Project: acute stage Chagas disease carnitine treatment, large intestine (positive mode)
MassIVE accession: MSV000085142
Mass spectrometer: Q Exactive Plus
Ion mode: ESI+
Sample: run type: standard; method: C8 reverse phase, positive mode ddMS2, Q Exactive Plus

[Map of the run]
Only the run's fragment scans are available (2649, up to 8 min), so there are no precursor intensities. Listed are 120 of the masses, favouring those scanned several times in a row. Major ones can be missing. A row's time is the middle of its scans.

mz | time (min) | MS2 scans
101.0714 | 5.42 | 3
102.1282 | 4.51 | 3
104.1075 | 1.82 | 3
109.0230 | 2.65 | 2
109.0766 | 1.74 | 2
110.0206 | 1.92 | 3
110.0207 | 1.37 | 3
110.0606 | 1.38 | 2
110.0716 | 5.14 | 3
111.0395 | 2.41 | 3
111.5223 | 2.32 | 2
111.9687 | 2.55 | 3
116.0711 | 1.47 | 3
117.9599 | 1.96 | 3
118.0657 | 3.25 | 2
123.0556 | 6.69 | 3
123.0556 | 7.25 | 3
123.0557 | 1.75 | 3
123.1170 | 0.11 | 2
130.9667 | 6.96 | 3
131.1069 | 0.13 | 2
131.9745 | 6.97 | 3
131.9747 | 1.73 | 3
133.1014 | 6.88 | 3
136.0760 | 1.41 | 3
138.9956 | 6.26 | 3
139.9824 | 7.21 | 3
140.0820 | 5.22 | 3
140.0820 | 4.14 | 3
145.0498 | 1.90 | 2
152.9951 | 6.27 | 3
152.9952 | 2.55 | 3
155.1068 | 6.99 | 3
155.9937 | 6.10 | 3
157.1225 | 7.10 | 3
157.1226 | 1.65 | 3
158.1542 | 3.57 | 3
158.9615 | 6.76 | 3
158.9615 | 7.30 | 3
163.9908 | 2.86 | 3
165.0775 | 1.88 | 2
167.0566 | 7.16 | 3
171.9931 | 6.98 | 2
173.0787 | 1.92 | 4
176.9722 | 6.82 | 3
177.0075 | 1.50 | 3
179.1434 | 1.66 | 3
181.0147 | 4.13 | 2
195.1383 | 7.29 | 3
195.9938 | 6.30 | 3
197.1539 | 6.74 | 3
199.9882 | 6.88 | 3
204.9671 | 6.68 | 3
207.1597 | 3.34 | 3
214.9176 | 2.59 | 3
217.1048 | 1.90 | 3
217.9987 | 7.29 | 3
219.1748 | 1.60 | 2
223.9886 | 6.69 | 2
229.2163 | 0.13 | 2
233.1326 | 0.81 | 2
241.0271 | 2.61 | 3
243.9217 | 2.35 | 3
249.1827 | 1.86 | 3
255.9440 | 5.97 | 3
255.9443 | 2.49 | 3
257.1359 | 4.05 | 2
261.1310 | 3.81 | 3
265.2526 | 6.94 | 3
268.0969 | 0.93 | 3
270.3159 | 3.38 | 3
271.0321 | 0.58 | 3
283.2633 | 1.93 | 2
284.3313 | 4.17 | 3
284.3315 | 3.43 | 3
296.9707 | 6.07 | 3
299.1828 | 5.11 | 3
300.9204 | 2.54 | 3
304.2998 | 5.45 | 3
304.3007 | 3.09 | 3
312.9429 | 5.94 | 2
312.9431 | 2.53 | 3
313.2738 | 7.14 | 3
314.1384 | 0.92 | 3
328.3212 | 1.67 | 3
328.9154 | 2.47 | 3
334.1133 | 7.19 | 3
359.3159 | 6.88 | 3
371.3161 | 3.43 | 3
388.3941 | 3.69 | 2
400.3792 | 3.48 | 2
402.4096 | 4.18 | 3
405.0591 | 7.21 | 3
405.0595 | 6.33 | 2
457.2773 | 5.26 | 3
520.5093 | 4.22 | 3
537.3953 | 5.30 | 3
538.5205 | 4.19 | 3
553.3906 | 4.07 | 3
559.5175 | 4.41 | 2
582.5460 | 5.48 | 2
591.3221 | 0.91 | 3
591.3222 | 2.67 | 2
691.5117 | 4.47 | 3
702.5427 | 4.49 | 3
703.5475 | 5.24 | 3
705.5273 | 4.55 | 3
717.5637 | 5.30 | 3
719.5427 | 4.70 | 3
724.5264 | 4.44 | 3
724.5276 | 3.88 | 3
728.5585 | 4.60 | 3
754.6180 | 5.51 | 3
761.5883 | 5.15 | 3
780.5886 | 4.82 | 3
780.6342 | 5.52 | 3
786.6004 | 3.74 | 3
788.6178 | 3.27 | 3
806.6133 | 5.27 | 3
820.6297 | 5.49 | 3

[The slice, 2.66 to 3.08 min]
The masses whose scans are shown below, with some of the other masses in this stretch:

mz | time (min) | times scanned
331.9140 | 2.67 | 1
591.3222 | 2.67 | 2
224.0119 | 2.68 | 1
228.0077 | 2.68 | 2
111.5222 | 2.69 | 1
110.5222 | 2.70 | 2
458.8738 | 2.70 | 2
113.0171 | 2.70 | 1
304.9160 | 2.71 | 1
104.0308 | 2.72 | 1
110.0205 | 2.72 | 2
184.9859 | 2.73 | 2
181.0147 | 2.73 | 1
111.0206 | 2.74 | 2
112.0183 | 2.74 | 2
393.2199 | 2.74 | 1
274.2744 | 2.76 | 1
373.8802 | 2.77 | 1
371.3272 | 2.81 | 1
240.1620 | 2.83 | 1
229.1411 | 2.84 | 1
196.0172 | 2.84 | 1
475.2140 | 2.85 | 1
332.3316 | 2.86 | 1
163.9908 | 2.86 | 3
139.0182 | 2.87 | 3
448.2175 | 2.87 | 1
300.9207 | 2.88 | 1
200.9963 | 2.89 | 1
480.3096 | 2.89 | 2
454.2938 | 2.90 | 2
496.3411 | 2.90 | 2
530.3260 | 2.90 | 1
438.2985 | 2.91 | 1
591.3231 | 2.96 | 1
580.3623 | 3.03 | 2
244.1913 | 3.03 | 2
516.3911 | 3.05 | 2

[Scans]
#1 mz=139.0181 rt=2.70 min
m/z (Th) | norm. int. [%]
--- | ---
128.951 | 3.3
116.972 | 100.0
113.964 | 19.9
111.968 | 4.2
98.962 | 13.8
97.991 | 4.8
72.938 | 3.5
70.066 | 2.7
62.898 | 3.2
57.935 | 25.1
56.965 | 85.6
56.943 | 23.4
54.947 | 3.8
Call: Likely inorganic or metal-containing ion. (p = 0.80)

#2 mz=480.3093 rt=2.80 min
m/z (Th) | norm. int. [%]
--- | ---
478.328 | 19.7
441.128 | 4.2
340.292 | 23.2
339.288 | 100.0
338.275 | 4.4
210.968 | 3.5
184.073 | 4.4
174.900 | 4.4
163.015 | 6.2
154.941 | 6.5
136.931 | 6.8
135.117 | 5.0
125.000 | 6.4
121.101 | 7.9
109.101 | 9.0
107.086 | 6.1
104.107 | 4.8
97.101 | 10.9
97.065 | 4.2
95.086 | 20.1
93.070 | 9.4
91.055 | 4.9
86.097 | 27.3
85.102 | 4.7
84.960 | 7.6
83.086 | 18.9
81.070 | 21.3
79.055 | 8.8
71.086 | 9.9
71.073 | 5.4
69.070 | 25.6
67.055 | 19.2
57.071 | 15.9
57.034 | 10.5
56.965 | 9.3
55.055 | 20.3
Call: Fragments are those of a lysophosphatidylethanolamine. Mass fits LPE 18:1, C23H46NO7P, as [M+H]+.
Peaks:
  339.288: C21H39O3+ loss of C2H8NO4P
  163.015: C5H8O4P+
  135.117: C10H15+
  121.101: C9H13+
  109.101: C8H13+
  107.086: C8H11+
  97.101: C7H13+
  97.065: C6H9O+
  95.086: C7H11+
  93.070: C7H9+
  91.055: C7H7+
  85.102: C6H13+
  83.086: C6H11+
  81.070: C6H9+
  79.055: C6H7+
  71.086: C5H11+
  69.070: C5H9+
  67.055: C5H7+
  57.071: C4H9+
  57.034: C3H5O+
  55.055: C4H7+

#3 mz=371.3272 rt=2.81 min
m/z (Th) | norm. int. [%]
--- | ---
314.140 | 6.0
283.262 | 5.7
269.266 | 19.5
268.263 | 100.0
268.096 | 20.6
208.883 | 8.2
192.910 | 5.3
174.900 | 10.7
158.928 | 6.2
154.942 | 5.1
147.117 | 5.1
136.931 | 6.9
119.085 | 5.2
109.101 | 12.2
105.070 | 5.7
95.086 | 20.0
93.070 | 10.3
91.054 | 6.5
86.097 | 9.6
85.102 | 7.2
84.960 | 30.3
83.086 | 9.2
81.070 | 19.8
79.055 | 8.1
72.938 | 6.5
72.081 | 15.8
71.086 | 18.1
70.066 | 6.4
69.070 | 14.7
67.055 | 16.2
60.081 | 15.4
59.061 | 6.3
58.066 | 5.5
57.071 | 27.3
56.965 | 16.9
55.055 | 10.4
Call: Ion formula probably C21H43N2O3+. (p = 0.90).
Peaks:
  283.262: C18H35O2+ loss of C3H8N2O
  268.263: C17H34NO+ loss of C4H9NO2
  147.117: C11H15+
  119.085: C9H11+
  109.101: C8H13+
  105.070: C8H9+
  95.086: C7H11+
  93.070: C7H9+
  91.054: C7H7+
  86.097: C5H12N+
  85.102: C6H13+
  83.086: C6H11+
  81.070: C6H9+
  79.055: C6H7+
  72.081: C4H10N+
  71.086: C5H11+
  70.066: C4H8N+
  69.070: C5H9+
  67.055: C5H7+
  60.081: C3H10N+
  59.061: C2H7N2+
  58.066: C3H8N+
  57.071: C4H9+
  55.055: C4H7+

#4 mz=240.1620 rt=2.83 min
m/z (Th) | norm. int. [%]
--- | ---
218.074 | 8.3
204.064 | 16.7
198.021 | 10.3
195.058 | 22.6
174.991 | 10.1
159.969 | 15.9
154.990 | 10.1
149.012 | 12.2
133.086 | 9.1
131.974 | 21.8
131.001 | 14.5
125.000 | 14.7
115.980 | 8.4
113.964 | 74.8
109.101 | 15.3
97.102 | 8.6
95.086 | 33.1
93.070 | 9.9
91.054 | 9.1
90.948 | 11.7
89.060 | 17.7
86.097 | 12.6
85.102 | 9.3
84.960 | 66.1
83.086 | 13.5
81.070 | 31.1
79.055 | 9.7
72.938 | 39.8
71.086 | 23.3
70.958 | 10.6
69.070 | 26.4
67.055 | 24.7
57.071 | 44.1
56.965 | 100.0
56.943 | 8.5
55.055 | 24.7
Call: Small ions: 79.055 C6H7+, 67.055 C5H7+, 57.071 C4H9+, 55.055 C4H7+. Formula: undetermined. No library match.

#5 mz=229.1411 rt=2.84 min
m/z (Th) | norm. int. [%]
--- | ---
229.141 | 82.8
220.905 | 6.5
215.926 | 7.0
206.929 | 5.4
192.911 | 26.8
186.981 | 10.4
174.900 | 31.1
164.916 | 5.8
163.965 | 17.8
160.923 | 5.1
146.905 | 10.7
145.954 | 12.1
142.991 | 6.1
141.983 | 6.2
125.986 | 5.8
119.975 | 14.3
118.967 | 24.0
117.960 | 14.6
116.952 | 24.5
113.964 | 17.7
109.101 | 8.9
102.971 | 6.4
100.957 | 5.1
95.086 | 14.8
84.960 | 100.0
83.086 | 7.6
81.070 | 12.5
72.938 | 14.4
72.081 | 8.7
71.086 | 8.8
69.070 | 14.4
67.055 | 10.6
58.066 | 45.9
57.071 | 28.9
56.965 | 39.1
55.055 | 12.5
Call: Ion formula probably C10H22NaO4+. The call may need more than this one scan. Much of the strong signal is not assigned to this ion.

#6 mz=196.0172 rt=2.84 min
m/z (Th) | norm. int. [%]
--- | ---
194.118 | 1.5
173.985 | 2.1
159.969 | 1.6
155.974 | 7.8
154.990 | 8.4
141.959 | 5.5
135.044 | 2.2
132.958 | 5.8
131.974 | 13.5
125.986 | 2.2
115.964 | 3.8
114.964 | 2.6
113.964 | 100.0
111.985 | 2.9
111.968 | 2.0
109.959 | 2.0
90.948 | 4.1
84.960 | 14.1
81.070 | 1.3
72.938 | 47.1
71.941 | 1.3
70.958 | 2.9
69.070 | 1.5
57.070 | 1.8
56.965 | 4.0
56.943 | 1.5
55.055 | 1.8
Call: Likely inorganic or metal-containing ion. (p = 0.80)

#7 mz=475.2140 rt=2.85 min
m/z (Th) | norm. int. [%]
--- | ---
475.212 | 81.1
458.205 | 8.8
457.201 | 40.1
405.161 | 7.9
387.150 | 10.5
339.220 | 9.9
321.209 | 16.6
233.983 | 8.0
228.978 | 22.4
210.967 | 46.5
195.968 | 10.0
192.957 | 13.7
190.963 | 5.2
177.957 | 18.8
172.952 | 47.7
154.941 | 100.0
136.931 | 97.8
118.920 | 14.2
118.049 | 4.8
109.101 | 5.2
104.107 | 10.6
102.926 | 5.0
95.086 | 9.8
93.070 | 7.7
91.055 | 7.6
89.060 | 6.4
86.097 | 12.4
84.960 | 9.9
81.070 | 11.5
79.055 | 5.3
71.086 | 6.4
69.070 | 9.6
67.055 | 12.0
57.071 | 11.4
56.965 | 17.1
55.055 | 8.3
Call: Small ions: 109.101 C8H13+, 104.107 C5H14NO+, 95.086 C7H11+, 93.070 C7H9+, 91.055 C7H7+, 89.060 C4H9O2+, 86.097 C5H12N+, 81.070 C6H9+, 79.055 C6H7+, 71.086 C5H11+, 69.070 C5H9+, 67.055 C5H7+, 57.071 C4H9+, 55.055 C4H7+. Formula: undetermined. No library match.

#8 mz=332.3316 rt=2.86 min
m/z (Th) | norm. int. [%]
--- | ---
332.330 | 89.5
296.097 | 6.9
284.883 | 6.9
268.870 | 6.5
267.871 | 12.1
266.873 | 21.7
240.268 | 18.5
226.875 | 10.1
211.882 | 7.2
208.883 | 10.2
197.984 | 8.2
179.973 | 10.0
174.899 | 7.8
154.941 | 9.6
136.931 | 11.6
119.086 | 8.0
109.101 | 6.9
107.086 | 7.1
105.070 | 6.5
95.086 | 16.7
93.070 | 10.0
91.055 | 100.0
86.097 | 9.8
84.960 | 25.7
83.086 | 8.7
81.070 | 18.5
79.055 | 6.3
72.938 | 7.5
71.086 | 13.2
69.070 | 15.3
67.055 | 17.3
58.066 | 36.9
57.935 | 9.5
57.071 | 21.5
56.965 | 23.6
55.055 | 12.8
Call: Composition C23H42N+; not identified further. (p = 0.97).
Candidates for C23H42N [M]+, with the chance of each:
  Benzyl-dimethyl-tetradecylammonium, CCCCCCCCCCCCCC[N+](C)(C)Cc1ccccc1 0.26
  something else 0.74
Peaks:
  332.330: C23H42N+ (precursor)
  119.086: C9H11+
  109.101: C8H13+
  107.086: C8H11+
  105.070: C8H9+
  95.086: C7H11+
  93.070: C7H9+
  91.055: C7H7+
  86.097: C5H12N+
  83.086: C6H11+
  81.070: C6H9+
  79.055: C6H7+
  71.086: C5H11+
  69.070: C5H9+
  67.055: C5H7+
  58.066: C3H8N+
  57.071: C4H9+
  55.055: C4H7+

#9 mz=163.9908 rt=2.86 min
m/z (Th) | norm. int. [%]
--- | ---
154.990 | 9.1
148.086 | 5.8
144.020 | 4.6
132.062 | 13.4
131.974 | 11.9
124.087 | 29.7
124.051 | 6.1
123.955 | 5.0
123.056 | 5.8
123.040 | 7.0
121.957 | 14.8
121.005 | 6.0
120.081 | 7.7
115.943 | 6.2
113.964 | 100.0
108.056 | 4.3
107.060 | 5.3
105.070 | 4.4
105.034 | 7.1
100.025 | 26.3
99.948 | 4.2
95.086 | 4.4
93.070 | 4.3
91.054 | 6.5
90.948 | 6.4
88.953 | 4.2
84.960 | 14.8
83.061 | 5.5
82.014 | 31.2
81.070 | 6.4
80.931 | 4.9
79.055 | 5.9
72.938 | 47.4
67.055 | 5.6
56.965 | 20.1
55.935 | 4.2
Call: Probably not a sample metabolite as such: iron adduct ion, FeC5H6N3+. This scan alone may not settle the call. (p = 0.93)

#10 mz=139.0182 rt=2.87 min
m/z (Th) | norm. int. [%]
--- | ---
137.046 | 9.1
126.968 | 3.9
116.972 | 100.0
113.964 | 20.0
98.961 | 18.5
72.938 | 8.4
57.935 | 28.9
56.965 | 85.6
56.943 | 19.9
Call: Likely inorganic or metal-containing ion. (p = 0.80)

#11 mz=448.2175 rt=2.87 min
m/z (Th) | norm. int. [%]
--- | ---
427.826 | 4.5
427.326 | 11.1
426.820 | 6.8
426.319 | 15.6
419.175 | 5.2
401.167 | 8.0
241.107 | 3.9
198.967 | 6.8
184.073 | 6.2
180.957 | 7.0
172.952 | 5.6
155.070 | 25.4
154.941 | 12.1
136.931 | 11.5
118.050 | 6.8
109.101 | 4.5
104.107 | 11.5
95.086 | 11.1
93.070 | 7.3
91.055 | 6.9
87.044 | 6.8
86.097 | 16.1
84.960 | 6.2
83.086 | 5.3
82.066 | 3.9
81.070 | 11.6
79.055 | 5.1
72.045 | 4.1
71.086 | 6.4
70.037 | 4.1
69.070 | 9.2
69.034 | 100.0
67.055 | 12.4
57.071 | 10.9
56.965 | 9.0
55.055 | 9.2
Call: Ion formula probably C20H34NO10+. (p = 0.83).
Peaks:
  155.070: C8H11O3+
  109.101: C8H13+
  95.086: C7H11+
  93.070: C7H9+
  91.055: C7H7+
  87.044: C4H7O2+
  83.086: C6H11+
  81.070: C6H9+
  79.055: C6H7+
  71.086: C5H11+
  69.070: C5H9+
  69.034: C4H5O+
  67.055: C5H7+
  57.071: C4H9+
  55.055: C4H7+

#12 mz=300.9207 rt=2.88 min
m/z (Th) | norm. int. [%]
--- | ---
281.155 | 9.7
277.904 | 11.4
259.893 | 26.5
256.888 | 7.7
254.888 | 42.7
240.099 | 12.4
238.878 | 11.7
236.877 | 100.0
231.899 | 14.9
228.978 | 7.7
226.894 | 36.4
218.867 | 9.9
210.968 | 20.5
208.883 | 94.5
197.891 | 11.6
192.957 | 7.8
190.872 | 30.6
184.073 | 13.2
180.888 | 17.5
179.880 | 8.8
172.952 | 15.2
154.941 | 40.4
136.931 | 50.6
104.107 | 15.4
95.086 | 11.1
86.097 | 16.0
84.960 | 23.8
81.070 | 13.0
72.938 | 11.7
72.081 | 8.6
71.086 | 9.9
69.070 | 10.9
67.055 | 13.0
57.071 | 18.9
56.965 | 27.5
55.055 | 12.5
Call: Likely inorganic or metal-containing ion. (p = 0.65)

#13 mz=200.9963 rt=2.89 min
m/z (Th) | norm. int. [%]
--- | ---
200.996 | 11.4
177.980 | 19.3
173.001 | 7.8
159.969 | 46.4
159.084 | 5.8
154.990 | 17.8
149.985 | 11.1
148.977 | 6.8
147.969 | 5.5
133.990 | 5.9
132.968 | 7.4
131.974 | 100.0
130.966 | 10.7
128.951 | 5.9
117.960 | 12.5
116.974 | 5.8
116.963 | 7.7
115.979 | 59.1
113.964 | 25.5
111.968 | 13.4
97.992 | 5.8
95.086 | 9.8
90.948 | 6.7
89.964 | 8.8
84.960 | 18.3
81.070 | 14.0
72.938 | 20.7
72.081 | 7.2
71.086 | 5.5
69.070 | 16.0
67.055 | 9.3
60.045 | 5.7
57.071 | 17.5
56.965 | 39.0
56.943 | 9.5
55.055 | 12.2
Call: Likely inorganic or metal-containing ion. (p = 0.65)

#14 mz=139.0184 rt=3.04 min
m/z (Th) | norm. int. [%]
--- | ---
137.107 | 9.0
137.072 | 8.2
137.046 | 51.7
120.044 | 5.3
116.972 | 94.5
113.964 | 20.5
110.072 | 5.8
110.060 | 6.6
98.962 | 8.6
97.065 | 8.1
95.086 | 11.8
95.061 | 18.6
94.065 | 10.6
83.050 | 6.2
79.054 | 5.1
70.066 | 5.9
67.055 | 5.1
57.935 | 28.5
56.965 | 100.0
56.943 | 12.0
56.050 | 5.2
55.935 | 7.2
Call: Likely inorganic or metal-containing ion. This scan alone may not settle the call. (p = 0.78)

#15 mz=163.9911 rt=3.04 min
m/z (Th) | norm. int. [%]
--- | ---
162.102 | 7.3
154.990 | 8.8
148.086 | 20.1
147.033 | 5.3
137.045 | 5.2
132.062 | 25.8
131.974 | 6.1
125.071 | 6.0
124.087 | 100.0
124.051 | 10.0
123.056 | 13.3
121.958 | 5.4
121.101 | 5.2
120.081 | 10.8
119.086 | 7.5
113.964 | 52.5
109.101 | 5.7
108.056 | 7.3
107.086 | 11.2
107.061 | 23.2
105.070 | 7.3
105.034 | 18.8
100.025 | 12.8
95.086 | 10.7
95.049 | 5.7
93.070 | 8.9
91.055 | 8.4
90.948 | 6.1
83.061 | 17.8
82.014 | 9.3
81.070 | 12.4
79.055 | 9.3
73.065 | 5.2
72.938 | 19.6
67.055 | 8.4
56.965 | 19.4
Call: Probably not a sample metabolite as such: iron adduct ion, FeC5H6N3+. This scan alone may not settle the call. (p = 0.90)

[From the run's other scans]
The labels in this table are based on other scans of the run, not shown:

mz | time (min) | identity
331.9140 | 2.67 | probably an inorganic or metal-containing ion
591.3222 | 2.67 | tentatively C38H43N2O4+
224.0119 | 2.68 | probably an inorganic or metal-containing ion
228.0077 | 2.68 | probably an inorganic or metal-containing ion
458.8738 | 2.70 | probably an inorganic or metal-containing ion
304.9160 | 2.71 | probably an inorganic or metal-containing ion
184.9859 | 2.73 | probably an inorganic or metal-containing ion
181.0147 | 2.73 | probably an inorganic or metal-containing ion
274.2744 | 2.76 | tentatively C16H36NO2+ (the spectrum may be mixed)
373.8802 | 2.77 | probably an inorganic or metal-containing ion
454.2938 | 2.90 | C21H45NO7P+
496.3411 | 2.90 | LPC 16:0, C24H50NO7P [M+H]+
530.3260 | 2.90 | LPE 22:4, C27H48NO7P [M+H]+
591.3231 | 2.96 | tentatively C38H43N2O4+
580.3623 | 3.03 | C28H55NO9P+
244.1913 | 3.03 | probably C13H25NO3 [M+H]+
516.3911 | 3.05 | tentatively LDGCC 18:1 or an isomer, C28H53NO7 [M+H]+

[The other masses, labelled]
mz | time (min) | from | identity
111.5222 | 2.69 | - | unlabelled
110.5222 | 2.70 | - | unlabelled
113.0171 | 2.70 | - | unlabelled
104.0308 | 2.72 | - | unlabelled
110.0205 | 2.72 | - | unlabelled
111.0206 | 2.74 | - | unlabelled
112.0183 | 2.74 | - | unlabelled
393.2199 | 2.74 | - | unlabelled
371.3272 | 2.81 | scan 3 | tentatively C21H43N2O3+
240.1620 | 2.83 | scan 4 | unlabelled
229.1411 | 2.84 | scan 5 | tentatively C10H22NaO4+ (the spectrum may be mixed)
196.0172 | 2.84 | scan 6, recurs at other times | probably an inorganic or metal-containing ion (perhaps background, or a peak's tail)
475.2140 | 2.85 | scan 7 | unlabelled
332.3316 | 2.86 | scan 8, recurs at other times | C23H42N+ (perhaps background, or a peak's tail)
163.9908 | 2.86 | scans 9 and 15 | probably an iron adduct ion
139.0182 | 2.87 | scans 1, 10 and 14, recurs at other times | probably an inorganic or metal-containing ion (perhaps background, or a peak's tail)
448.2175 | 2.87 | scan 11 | tentatively C20H34NO10+
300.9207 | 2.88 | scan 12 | probably an inorganic or metal-containing ion
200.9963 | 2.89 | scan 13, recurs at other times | probably an inorganic or metal-containing ion (perhaps background, or a peak's tail)
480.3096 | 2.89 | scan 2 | LPE 18:1, C23H46NO7P [M+H]+
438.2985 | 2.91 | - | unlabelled